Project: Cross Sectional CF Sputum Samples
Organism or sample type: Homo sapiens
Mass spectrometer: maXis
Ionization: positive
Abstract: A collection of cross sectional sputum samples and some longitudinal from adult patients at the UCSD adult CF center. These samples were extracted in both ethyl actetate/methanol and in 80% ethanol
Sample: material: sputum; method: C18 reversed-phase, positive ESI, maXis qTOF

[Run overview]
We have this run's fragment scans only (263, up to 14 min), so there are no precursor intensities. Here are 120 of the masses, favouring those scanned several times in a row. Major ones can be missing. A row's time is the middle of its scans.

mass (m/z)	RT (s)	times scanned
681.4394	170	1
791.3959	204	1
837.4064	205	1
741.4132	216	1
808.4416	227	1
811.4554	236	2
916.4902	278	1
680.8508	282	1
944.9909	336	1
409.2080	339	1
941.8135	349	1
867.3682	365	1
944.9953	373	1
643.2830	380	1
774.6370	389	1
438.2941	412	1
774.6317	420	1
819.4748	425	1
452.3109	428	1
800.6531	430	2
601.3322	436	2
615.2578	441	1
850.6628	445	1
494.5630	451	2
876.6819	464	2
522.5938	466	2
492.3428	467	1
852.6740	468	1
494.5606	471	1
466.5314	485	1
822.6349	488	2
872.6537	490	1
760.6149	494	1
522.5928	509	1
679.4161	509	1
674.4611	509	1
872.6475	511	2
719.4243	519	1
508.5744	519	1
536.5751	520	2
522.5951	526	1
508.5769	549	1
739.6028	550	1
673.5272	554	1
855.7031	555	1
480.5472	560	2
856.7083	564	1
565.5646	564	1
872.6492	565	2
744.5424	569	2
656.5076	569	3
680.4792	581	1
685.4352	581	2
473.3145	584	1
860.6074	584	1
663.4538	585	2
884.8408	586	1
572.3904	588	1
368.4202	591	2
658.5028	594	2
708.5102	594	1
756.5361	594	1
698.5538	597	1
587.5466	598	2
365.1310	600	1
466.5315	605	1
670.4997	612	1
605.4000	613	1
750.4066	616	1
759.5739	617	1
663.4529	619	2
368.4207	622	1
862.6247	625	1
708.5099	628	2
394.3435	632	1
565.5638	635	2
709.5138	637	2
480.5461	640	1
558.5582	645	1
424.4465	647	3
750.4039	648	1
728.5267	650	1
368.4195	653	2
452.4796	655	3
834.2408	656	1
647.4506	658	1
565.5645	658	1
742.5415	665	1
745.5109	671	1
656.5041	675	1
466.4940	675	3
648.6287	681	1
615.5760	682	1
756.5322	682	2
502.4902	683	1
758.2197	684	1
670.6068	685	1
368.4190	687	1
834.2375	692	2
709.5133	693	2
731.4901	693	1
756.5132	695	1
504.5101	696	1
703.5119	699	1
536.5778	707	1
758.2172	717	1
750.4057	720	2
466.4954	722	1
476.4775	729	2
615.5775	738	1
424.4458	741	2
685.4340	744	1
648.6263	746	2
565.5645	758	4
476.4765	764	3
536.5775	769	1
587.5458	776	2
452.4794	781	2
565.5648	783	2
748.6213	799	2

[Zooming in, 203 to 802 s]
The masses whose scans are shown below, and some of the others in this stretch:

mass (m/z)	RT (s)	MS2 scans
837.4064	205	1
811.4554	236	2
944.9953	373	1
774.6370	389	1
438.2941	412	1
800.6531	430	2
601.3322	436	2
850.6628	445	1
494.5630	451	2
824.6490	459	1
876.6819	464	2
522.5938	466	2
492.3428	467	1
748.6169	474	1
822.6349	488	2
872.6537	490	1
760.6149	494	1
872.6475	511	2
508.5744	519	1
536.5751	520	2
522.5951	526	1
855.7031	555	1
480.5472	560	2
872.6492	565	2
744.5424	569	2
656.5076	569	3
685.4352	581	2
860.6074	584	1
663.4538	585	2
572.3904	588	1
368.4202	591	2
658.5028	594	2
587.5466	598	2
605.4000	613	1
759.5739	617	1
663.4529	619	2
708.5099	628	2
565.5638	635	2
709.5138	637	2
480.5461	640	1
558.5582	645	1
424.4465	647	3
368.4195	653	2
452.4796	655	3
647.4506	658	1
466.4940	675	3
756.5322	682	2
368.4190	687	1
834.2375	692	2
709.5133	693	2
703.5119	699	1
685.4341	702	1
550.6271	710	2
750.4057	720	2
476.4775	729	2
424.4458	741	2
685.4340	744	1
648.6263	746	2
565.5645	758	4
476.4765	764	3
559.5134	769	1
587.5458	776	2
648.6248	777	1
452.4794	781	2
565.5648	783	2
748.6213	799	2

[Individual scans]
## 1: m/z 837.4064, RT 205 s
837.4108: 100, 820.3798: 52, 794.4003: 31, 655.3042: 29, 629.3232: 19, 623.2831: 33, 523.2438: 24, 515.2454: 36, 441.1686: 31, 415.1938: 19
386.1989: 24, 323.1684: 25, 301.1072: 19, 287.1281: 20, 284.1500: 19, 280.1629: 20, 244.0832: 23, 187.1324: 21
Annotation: Precursor loses NH3 to 820.3798, HNCO to 794.4003.

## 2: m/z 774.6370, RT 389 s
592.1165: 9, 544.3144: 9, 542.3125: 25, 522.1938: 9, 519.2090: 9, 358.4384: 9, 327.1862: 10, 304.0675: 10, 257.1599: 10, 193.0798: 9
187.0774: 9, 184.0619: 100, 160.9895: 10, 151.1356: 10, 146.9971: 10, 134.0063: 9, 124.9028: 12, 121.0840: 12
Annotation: Best ion formula, uncertain: C44H89NO7P+. A better scan would help confirm this.

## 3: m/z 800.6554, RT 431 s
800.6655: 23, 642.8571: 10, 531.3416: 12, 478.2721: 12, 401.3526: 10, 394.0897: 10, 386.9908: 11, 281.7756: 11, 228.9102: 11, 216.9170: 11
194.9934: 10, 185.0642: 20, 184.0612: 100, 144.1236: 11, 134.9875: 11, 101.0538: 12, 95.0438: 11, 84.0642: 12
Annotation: Best ion formula, uncertain: C46H91NO7P+. A better scan would help confirm this.

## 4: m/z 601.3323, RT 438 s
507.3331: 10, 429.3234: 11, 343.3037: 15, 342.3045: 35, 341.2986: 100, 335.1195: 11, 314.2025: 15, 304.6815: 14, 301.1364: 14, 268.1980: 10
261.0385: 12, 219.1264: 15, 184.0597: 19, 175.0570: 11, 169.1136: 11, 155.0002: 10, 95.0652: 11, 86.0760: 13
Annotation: A weak lead: LPI 18:0, C27H53O12P, [M+H]+. A better scan would help confirm this.
Assigned peaks: m/z 429.3234 C24H45O6+ loss of C3H9O6P

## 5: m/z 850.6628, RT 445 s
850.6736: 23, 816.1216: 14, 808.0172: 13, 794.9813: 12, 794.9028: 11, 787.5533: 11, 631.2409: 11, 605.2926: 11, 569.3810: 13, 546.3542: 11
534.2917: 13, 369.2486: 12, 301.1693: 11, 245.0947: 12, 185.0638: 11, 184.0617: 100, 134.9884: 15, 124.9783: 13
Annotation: A weak lead: PC O-42:5, C50H92NO7P, [M+H]+. A better scan would help confirm this.
Assigned peaks: m/z 850.6736 precursor; m/z 569.3810 C31H56NO6P+•; m/z 546.3542 C28H53NO7P+; m/z 301.1693 C18H23NO3+•; m/z 184.0617 C8H10NO4+

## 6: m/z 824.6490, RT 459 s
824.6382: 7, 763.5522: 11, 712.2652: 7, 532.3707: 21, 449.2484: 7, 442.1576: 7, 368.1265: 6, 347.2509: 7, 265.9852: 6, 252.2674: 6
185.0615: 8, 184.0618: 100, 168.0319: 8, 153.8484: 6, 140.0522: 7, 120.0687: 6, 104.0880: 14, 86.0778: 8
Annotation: Best ion formula, uncertain: C48H91NO7P+. A better scan would help confirm this.

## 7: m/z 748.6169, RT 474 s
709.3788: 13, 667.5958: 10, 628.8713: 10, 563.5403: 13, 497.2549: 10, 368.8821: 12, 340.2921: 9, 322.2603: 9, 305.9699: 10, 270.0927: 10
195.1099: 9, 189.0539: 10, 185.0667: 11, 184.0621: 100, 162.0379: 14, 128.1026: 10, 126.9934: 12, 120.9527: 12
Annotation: Best ion formula, uncertain: C42H87NO7P+. A better scan would help confirm this.

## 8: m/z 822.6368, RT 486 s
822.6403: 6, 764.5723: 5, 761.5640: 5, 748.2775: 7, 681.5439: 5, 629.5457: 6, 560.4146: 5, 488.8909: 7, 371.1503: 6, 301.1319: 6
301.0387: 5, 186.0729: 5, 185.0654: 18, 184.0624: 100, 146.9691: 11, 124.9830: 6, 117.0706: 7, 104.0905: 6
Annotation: Ion formula C48H89NO7P+; adduct and structure open. A better scan would help confirm this. Much of the strong signal is not assigned to this ion.

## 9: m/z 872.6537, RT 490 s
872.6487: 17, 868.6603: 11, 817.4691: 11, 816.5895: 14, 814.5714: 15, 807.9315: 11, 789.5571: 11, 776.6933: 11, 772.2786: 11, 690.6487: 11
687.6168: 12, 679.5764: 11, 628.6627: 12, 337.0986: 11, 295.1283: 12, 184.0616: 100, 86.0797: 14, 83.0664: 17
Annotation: Best ion formula, uncertain: C50H92NNaO7P+. This ion alone may not settle the call.
Assigned peaks: m/z 872.6487 precursor; m/z 816.5895 C46H84NNaO7P+ loss of C4H8; m/z 814.5714 C46H82NNaO7P+ loss of C4H10; m/z 776.6933 C50H91NNaO3+ loss of HO4P; m/z 184.0616 C8H10NO4+

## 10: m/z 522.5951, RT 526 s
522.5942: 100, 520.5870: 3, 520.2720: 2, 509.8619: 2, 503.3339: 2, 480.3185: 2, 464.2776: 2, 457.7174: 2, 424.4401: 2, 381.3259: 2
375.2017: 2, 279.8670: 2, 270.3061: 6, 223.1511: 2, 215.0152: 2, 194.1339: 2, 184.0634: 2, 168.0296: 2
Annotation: Best ion formula, uncertain: C36H76N+.

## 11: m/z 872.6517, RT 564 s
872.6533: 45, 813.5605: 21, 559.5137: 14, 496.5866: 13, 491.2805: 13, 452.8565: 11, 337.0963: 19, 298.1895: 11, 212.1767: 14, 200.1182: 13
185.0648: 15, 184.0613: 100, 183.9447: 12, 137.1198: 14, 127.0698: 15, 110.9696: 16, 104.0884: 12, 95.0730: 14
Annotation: Best ion formula, uncertain: C50H92NNaO7P+. This ion alone may not settle the call.

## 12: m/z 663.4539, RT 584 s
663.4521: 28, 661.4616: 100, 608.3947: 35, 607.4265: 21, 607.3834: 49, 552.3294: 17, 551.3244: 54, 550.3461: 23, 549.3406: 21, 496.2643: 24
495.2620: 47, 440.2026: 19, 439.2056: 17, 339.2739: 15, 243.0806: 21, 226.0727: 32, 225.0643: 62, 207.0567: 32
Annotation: Ion formula C42H64O4P+; adduct and structure open. Much of the strong signal is not assigned to this ion.

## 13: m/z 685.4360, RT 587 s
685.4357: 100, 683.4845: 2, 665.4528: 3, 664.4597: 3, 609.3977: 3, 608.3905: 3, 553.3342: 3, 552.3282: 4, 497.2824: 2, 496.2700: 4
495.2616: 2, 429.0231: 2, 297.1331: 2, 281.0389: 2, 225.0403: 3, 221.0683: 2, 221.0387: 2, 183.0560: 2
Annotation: Best ion formula, uncertain: C42H63NaO4P+. This ion alone may not settle the call.

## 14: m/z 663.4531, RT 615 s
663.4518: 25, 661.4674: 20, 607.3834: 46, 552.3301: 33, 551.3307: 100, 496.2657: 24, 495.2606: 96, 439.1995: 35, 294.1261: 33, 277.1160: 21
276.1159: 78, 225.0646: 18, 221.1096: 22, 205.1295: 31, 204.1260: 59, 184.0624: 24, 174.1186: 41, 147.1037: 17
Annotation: Best ion formula, uncertain: C42H64O4P+. A better scan would help confirm this.

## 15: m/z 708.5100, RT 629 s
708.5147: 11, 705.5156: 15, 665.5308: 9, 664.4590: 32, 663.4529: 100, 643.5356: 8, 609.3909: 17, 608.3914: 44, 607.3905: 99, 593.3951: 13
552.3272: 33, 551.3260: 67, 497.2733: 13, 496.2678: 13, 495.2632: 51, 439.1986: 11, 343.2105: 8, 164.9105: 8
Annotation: Precursor loses C2H7N to 663.4529.

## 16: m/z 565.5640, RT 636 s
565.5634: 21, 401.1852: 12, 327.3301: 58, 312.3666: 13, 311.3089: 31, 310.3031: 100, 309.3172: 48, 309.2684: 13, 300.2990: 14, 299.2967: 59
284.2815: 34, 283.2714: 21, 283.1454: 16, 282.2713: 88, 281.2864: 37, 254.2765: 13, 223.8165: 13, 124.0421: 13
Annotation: Best ion formula, uncertain: C36H73N2O2+. A better scan would help confirm this. Much of the strong signal is not assigned to this ion.

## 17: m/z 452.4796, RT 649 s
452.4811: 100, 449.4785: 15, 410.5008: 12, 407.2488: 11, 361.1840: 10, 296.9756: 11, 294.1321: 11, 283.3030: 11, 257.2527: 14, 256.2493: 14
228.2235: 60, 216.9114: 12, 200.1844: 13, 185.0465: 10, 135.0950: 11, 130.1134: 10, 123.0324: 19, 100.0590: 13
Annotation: Best ion formula, uncertain: C30H62NO+. A better scan would help confirm this. Much of the strong signal is not assigned to this ion.

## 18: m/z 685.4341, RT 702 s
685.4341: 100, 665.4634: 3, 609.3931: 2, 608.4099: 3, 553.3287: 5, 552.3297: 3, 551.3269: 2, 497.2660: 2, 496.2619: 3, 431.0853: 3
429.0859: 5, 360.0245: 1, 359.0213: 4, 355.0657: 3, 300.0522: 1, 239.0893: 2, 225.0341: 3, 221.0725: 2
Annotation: Ion formula C42H63NaO4P+; adduct and structure open. This ion alone may not settle the call.

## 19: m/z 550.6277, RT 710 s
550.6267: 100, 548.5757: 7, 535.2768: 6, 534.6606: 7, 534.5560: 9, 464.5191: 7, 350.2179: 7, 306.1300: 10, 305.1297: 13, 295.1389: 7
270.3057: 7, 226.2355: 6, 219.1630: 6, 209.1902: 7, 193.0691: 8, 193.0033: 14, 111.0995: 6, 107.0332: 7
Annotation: Best ion formula, uncertain: C38H80N+.

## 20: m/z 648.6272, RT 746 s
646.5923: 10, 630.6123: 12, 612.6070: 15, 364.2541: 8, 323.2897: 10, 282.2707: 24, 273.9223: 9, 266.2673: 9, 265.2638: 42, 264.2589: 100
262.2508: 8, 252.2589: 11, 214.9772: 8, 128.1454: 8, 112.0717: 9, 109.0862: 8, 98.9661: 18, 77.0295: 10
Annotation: Best ion formula, uncertain: C42H82NO3+. Much of the strong signal is not assigned to this ion.

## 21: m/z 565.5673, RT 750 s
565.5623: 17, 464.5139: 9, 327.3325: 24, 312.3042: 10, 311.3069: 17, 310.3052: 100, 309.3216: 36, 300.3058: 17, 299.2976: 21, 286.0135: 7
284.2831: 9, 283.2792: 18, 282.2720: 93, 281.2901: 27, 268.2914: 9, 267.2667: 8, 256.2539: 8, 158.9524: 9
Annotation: Best ion formula, uncertain: C36H73N2O2+. Much of the strong signal is not assigned to this ion.

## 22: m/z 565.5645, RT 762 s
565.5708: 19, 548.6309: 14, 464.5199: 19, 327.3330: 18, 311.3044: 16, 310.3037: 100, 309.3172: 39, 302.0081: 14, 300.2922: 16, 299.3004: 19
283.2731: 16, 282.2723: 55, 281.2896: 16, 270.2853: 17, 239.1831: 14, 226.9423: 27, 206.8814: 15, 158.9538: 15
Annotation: Best ion formula, uncertain: C36H73N2O2+. Much of the strong signal is not assigned to this ion.

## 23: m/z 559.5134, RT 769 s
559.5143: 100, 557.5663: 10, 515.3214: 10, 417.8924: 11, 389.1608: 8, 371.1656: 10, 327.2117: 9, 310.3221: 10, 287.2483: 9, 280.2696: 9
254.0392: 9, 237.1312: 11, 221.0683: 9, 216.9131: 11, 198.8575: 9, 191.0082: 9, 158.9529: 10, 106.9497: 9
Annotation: Best ion formula, uncertain: C34H68N2NaO2+. This ion alone may not settle the call.

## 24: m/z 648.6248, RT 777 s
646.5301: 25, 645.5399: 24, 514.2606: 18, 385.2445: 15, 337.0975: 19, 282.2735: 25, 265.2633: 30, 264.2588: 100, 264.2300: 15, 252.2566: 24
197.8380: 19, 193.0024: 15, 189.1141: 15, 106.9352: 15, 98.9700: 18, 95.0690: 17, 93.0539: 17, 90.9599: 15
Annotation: By mass alone: 93.0539 C3H9O3+.

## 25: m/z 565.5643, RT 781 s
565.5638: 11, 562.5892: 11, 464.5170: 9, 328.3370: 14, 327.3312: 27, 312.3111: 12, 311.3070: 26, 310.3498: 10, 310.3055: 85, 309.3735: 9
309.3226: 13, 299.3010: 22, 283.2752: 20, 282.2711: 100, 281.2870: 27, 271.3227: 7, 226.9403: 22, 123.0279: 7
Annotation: Best ion formula, uncertain: C36H73N2O2+. Much of the strong signal is not assigned to this ion.

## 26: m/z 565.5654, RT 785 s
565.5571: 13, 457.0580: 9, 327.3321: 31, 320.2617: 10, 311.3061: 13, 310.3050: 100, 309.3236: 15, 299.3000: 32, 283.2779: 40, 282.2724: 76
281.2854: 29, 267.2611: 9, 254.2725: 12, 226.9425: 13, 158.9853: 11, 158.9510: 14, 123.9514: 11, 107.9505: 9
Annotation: Best ion formula, uncertain: C36H73N2O2+. Much of the strong signal is not assigned to this ion.

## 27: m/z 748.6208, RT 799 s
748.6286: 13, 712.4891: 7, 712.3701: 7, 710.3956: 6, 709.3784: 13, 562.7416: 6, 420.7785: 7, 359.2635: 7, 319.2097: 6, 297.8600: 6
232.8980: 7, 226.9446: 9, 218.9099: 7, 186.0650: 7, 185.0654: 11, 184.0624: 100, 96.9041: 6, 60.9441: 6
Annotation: Best ion formula, uncertain: C42H87NO7P+. A better scan would help confirm this. Much of the strong signal is not assigned to this ion.

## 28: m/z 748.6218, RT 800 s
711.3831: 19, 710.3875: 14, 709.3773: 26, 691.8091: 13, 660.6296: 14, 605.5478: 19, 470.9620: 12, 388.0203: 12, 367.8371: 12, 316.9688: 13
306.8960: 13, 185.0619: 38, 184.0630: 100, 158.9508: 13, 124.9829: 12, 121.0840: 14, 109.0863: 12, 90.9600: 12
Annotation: Best ion formula, uncertain: C42H87NO7P+. A better scan would help confirm this. Much of the strong signal is not assigned to this ion.

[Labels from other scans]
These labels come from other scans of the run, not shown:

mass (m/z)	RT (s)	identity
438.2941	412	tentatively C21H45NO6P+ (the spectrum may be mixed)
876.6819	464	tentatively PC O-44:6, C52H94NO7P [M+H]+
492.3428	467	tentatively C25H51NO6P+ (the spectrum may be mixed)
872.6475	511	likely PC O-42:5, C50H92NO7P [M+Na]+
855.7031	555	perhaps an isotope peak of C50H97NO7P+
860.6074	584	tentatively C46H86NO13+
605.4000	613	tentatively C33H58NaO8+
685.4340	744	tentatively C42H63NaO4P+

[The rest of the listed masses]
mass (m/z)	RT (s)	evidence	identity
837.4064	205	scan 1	not assigned
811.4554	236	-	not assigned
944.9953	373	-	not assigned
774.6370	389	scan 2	tentatively C44H89NO7P+
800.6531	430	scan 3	tentatively C46H91NO7P+
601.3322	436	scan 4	tentatively LPI 18:0, C27H53O12P [M+H]+
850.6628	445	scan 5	tentatively PC O-42:5, C50H92NO7P [M+H]+
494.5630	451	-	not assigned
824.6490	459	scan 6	tentatively C48H91NO7P+
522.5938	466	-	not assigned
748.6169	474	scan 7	tentatively C42H87NO7P+
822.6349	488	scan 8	probably C48H89NO7P+ (the spectrum may be mixed)
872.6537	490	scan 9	tentatively C50H92NNaO7P+
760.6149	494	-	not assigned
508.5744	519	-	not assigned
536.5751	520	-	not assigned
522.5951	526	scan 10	tentatively C36H76N+
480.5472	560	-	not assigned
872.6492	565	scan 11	tentatively C50H92NNaO7P+
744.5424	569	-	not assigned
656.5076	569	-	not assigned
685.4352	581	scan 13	tentatively C42H63NaO4P+
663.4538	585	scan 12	probably C42H64O4P+ (the spectrum may be mixed)
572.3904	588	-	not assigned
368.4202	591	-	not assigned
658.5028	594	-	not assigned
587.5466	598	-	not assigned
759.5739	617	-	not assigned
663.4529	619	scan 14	tentatively C42H64O4P+
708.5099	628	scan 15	not assigned
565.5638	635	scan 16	tentatively C36H73N2O2+ (the spectrum may be mixed)
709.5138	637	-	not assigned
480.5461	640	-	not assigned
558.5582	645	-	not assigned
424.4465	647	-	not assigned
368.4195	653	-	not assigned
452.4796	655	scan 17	tentatively C30H62NO+ (the spectrum may be mixed)
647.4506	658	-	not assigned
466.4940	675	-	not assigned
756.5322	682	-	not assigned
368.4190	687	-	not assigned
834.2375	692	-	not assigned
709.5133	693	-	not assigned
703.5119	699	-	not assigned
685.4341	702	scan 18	probably C42H63NaO4P+
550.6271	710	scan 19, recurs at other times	tentatively C38H80N+ (perhaps background, or a peak's tail)
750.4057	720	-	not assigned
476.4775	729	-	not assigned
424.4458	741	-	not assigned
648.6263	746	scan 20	tentatively C42H82NO3+ (the spectrum may be mixed)
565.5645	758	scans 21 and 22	tentatively C36H73N2O2+ (the spectrum may be mixed)
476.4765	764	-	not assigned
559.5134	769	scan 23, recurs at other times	tentatively C34H68N2NaO2+ (perhaps background, or a peak's tail)
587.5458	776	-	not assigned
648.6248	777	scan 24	not assigned
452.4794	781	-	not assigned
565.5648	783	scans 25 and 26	tentatively C36H73N2O2+ (the spectrum may be mixed)
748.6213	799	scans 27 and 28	tentatively C42H87NO7P+ (the spectrum may be mixed)